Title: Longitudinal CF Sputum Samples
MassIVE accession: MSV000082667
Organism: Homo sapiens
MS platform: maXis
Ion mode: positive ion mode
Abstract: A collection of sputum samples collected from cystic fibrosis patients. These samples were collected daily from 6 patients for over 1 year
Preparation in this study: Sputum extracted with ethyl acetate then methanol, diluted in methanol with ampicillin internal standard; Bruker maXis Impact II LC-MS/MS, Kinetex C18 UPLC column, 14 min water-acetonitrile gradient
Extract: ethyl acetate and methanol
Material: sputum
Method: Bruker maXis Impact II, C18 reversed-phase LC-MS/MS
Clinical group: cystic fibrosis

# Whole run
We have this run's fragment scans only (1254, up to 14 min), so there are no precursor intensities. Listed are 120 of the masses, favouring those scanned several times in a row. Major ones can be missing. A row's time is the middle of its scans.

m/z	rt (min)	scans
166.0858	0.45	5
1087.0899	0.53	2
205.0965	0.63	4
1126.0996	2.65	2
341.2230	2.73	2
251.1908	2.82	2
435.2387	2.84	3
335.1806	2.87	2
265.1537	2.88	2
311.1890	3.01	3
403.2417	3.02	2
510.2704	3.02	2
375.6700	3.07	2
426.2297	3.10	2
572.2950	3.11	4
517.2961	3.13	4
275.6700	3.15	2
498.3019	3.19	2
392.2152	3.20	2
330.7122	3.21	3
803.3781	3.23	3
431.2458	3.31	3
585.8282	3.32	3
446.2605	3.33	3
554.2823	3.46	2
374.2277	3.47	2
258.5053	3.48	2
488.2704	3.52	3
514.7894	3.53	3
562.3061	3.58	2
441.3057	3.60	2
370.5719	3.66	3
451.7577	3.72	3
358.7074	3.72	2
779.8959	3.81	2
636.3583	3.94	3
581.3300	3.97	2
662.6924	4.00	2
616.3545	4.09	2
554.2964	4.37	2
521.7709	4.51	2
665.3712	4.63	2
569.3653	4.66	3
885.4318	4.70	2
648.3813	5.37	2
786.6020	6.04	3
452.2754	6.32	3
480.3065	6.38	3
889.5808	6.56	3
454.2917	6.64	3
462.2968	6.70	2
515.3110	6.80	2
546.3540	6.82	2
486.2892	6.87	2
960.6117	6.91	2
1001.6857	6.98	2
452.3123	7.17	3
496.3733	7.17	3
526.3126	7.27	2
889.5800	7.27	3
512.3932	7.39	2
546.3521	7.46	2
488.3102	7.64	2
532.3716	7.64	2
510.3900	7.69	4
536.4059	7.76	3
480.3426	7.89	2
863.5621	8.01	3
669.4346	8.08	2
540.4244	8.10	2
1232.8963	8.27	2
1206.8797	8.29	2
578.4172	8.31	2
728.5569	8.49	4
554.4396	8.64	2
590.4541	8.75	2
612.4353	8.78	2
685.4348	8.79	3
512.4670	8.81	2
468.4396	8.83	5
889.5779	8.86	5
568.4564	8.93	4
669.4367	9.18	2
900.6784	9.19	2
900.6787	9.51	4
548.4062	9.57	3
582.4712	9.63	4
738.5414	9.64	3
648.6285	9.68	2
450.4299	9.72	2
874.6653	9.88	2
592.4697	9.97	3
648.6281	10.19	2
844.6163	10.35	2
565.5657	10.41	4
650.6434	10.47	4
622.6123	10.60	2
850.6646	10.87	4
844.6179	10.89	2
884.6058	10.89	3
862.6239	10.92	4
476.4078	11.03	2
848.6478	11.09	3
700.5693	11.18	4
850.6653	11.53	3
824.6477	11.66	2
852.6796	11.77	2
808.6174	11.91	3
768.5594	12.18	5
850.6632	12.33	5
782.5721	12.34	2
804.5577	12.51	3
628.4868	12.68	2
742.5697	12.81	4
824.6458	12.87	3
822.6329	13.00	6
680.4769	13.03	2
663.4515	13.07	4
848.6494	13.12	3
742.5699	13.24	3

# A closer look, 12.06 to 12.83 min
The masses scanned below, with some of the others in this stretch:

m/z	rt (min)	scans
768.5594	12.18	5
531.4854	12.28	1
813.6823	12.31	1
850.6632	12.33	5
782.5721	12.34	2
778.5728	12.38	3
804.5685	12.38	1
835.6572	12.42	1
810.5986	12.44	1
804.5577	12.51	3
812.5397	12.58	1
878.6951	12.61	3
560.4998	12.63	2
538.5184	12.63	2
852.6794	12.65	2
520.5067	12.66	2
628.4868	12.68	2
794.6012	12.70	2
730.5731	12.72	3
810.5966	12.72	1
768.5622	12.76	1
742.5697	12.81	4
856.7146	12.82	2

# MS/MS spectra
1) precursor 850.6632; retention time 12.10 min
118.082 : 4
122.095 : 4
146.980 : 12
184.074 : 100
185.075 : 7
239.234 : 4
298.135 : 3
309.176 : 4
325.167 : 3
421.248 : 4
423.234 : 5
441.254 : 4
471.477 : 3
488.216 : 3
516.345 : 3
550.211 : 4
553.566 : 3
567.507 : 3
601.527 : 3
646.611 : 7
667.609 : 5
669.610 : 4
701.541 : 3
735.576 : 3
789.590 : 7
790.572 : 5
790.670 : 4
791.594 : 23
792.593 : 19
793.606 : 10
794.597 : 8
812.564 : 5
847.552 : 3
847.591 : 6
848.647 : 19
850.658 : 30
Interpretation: The ion is C50H93NO7P+. A better scan would help confirm this.

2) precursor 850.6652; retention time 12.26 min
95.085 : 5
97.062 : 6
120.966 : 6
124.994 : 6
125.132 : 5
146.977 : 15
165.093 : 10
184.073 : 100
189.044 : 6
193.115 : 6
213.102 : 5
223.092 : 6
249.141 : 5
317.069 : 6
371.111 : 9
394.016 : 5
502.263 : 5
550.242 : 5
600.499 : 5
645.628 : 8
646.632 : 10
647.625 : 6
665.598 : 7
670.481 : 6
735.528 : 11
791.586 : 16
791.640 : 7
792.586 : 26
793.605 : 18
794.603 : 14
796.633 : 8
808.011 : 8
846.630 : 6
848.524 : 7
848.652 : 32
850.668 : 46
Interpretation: Likely formula C50H92NO7P ([M+H]+, ion C50H93NO7P+). Confidence 0.74. Likely class: Glycerophospholipids.
Assigned peaks: m/z 95.085 C7H11+; m/z 125.132 C9H17+; m/z 600.499 C38H66NO4+; m/z 645.628 C40H86O3P+; m/z 670.481 C37H69NO7P+ (loss of C13H24); m/z 735.528 C43H76O7P+ (loss of C7H17N); m/z 792.586 C46H83NO7P+ (loss of C4H10); m/z 794.603 C46H85NO7P+ (loss of C4H8); m/z 796.633 C50H87NO4P+ (loss of 3 H2O); m/z 850.668 C50H93NO7P+ (precursor)

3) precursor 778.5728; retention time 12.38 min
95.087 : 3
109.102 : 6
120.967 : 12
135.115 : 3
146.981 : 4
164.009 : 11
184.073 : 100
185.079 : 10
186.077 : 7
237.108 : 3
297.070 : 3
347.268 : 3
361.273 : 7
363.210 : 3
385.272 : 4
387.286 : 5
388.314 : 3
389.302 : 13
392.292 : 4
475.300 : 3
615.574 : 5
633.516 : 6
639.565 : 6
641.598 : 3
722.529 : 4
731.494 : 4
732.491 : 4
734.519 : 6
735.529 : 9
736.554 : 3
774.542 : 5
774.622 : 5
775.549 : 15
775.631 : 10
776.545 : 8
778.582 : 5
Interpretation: Likely formula C45H80NO7P ([M+H]+, ion C45H81NO7P+). Confidence 0.74. Likely class: Glycerophospholipids.
Assigned peaks: m/z 120.967 C2H2O4P+; m/z 361.273 C23H37O3+; m/z 389.302 C25H41O3+; m/z 735.529 C43H76O7P+ (loss of C2H5N)

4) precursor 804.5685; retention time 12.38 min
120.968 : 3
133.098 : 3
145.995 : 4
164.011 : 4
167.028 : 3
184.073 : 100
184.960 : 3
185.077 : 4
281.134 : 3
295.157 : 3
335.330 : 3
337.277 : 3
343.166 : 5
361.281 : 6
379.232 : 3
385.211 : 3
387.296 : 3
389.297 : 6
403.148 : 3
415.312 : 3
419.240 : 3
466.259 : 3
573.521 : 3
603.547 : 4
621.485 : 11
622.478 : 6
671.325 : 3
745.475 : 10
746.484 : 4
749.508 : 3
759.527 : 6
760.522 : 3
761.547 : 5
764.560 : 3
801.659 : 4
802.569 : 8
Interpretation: A weak lead: PS 37:1, C43H82NO10P, [M+H]+. A better scan would help confirm this. Confidence 0.60.
Assigned peaks: m/z 164.011 C4H7NO4P+; m/z 343.166 C17H28O5P+; m/z 622.478 C33H69NO7P+ (loss of C10H14O3)

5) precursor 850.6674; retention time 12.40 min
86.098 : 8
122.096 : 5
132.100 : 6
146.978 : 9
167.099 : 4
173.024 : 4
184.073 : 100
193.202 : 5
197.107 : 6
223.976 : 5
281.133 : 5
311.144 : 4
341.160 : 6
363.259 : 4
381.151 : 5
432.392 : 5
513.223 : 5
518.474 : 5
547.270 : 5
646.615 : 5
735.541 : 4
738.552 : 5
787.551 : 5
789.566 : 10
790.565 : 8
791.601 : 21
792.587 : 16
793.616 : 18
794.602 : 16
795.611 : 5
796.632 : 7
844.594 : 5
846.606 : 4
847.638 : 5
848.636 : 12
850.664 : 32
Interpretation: Probably PC O-42:5, C50H92NO7P, as [M+H]+. Confidence 0.74.
Assigned peaks: m/z 122.096 C8H12N+; m/z 281.133 C22H17+; m/z 792.587 C46H83NO7P+ (loss of C4H10); m/z 794.602 C46H85NO7P+ (loss of C4H8); m/z 850.664 C50H93NO7P+ (precursor)

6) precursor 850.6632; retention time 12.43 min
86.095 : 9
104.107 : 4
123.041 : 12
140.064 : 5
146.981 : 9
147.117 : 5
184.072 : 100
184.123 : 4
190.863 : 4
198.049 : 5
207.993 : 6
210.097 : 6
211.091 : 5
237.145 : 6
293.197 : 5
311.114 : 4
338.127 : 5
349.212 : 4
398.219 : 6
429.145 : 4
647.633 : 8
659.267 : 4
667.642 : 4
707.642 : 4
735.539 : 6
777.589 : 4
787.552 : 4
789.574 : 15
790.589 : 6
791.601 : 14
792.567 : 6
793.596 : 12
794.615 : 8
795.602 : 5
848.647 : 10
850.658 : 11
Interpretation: Likely formula C50H92NO7P ([M+H]+, ion C50H93NO7P+). Confidence 0.91. Likely class: Glycerophospholipids. A better scan would help confirm this.
Assigned peaks: m/z 104.107 C5H14NO+; m/z 147.117 C11H15+; m/z 647.633 C43H83O3+; m/z 707.642 C45H88O3P+ (loss of C5H5NO4); m/z 793.596 C46H84NO7P+•; m/z 850.658 C50H93NO7P+ (precursor)

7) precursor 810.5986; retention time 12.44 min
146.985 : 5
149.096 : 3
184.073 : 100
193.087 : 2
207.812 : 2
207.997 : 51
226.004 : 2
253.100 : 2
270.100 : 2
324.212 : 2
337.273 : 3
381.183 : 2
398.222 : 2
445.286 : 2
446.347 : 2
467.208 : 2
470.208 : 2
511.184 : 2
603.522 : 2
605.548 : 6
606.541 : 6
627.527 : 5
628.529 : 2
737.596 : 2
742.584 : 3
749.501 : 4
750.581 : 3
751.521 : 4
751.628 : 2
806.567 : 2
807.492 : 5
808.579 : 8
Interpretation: Probably PC 38:4, C46H84NO8P, as [M+H]+. Confidence 0.81.
Assigned peaks: m/z 146.985 C4H4O4P+; m/z 605.548 C39H73O4+

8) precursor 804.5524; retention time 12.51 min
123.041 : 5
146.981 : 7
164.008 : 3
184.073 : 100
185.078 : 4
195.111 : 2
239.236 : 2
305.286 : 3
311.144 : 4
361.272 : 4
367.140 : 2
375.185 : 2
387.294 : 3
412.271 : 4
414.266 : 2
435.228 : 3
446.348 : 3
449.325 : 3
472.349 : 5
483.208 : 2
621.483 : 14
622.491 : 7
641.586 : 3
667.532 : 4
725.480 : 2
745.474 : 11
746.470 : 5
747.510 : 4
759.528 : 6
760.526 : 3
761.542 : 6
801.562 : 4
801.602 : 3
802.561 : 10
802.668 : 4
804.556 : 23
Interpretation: Likely formula C46H78NO8P ([M+H]+, ion C46H79NO8P+). Confidence 0.98. Likely class: Glycerophospholipids.
Assigned peaks: m/z 361.272 C23H37O3+; m/z 621.483 C34H70O7P+ (loss of C12H9NO); m/z 759.528 C45H76O7P+ (loss of CH3NO); m/z 804.556 C46H79NO8P+ (precursor)

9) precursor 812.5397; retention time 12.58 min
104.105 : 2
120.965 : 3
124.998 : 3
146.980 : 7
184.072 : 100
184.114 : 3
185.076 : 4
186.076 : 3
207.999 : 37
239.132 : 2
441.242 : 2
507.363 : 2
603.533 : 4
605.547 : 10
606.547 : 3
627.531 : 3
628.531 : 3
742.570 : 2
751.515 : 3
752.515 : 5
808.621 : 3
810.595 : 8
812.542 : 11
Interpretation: Probably PS 38:4, C44H78NO10P, as [M+H]+. Confidence 0.86.
Assigned peaks: m/z 605.547 C39H73O4+; m/z 812.542 C44H79NO10P+ (precursor)

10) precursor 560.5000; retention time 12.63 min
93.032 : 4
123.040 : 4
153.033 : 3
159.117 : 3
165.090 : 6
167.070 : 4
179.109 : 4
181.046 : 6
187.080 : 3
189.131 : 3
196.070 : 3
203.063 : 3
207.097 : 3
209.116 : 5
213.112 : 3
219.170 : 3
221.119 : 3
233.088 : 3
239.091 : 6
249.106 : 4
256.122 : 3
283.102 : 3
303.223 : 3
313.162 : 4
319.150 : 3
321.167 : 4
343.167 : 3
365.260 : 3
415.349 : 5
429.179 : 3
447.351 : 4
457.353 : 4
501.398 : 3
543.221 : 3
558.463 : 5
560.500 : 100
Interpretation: The ion is C34H67NNaO3+. This ion alone may not settle the call.

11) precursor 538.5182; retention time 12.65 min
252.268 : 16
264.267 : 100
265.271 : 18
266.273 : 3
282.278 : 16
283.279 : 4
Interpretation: The fragments point to ceramide: Cer 18:1;O2/16:0, C34H67NO3, [M+H]+. Double-bond positions are not determined.
Assigned peaks: m/z 252.268 C17H34N+; m/z 282.278 C18H36NO+

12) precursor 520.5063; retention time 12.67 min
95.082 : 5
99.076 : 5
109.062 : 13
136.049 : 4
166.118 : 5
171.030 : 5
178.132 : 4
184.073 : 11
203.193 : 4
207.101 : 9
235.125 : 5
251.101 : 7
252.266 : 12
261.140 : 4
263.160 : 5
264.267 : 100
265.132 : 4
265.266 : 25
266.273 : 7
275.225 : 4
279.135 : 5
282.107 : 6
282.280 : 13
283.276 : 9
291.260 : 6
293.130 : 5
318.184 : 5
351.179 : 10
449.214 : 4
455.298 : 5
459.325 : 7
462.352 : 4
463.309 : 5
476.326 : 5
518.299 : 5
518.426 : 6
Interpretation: The fragments point to ceramide: Cer 18:1;O2/16:0, C34H67NO3, [M+H-H2O]+.
Assigned peaks: m/z 264.267 C18H34N+; m/z 282.280 C18H36NO+

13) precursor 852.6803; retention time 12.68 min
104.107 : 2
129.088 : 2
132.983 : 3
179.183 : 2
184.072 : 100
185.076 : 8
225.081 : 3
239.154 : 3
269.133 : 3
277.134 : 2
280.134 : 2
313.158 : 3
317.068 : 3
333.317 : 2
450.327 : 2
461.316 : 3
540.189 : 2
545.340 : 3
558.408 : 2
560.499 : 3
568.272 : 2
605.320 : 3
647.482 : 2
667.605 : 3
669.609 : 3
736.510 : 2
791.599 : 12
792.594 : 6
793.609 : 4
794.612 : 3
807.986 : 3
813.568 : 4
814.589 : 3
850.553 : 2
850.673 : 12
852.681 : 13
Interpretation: Ion formula probably C50H95NO7P+. A better scan would help confirm this.

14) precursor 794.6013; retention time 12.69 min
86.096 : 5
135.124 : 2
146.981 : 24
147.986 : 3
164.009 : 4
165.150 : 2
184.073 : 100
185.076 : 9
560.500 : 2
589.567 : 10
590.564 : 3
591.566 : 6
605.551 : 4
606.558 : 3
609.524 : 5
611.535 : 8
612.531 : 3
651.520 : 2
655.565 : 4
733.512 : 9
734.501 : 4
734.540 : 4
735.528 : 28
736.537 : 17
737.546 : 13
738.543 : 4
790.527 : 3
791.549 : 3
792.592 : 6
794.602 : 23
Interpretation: Likely formula C46H84NO7P ([M+H]+, ion C46H85NO7P+). A better scan would help confirm this. Confidence 0.72.
Assigned peaks: m/z 86.096 C5H12N+; m/z 609.524 C41H69O3+; m/z 735.528 C43H76O7P+ (loss of C3H9N); m/z 736.537 C43H77O7P+•; m/z 737.546 C43H78O7P+ (loss of C3H7N); m/z 794.602 C46H85NO7P+ (precursor)

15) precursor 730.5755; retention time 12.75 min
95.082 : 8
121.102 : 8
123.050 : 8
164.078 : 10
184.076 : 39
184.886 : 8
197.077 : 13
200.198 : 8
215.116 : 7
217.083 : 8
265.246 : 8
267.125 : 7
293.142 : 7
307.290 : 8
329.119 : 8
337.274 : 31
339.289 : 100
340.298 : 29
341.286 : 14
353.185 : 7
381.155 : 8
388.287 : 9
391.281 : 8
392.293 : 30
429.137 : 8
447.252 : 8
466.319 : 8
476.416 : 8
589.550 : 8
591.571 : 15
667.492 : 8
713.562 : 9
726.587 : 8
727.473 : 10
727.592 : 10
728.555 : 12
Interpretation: The ion is C41H81NO7P+. Confidence 0.90. Likely class: Glycerophospholipids. A better scan would help confirm this.
Assigned peaks: m/z 121.102 C9H13+; m/z 217.083 C6H18O6P+; m/z 337.274 C21H37O3+; m/z 339.289 C21H39O3+; m/z 340.298 C24H38N+; m/z 591.571 C39H75O3+ (loss of C2H6NO4P)

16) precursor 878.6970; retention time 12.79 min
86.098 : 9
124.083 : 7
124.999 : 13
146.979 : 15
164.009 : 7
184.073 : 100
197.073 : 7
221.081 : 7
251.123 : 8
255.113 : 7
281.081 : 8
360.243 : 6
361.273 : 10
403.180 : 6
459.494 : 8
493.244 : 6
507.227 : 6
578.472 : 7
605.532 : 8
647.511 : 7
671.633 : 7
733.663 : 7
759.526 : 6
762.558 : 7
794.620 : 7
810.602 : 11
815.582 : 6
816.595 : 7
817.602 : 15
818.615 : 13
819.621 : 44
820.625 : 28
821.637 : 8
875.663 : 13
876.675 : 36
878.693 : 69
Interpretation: Likely formula C52H96NO7P ([M+H]+, ion C52H97NO7P+). Confidence 0.75. Likely class: Glycerophospholipids.
Assigned peaks: m/z 124.999 C2H6O4P+; m/z 221.081 C12H13O4+; m/z 255.113 C13H20O3P+; m/z 281.081 C17H13O4+; m/z 361.273 C23H37O3+; m/z 671.633 C45H83O3+; m/z 733.663 C47H90O3P+ (loss of C5H7NO4); m/z 794.620 C50H85NO4P+; m/z 818.615 C49H87O7P+•; m/z 819.621 C49H88O7P+ (loss of C3H9N); m/z 821.637 C49H90O7P+ (loss of C3H7N); m/z 878.693 C52H97NO7P+ (precursor)

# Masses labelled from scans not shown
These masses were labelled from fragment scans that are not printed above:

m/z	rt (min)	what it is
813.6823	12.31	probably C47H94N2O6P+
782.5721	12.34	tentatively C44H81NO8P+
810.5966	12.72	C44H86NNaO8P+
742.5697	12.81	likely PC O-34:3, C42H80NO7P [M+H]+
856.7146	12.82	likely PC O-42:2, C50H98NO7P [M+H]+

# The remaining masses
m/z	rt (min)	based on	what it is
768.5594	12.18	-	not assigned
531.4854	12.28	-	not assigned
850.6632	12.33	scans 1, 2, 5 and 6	likely PC O-42:5, C50H92NO7P [M+H]+
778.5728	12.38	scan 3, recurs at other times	probably C45H80NO7P [M+H]+ (perhaps background, or a peak's tail)
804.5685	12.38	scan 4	tentatively PS 37:1, C43H82NO10P [M+H]+
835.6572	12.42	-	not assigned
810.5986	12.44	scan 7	likely PC 38:4, C46H84NO8P [M+H]+
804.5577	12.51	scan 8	probably C46H78NO8P [M+H]+
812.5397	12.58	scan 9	likely PS 38:4, C44H78NO10P [M+H]+
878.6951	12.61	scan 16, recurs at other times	probably C52H96NO7P [M+H]+ (perhaps background, or a peak's tail)
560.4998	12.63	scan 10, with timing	probably [M+Na]+ of the molecule that gives 538.5184 (Cer 18:1;O2/16:0)
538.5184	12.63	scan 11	Cer 18:1;O2/16:0, C34H67NO3 [M+H]+
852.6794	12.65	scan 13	tentatively C50H95NO7P+
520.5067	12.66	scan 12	Cer 18:1;O2/16:0, C34H67NO3 [M+H-H2O]+
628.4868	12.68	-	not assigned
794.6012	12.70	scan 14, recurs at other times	probably C46H84NO7P [M+H]+ (perhaps background, or a peak's tail)
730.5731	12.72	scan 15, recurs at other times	probably C41H81NO7P+ (perhaps background, or a peak's tail)
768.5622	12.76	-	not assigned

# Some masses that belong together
- At 12.63 min, 2 masses probably come from one molecule, Cer 18:1;O2/16:0 (C34H67NO3): 538.5184 [M+H]+ and 560.4998 [M+Na]+.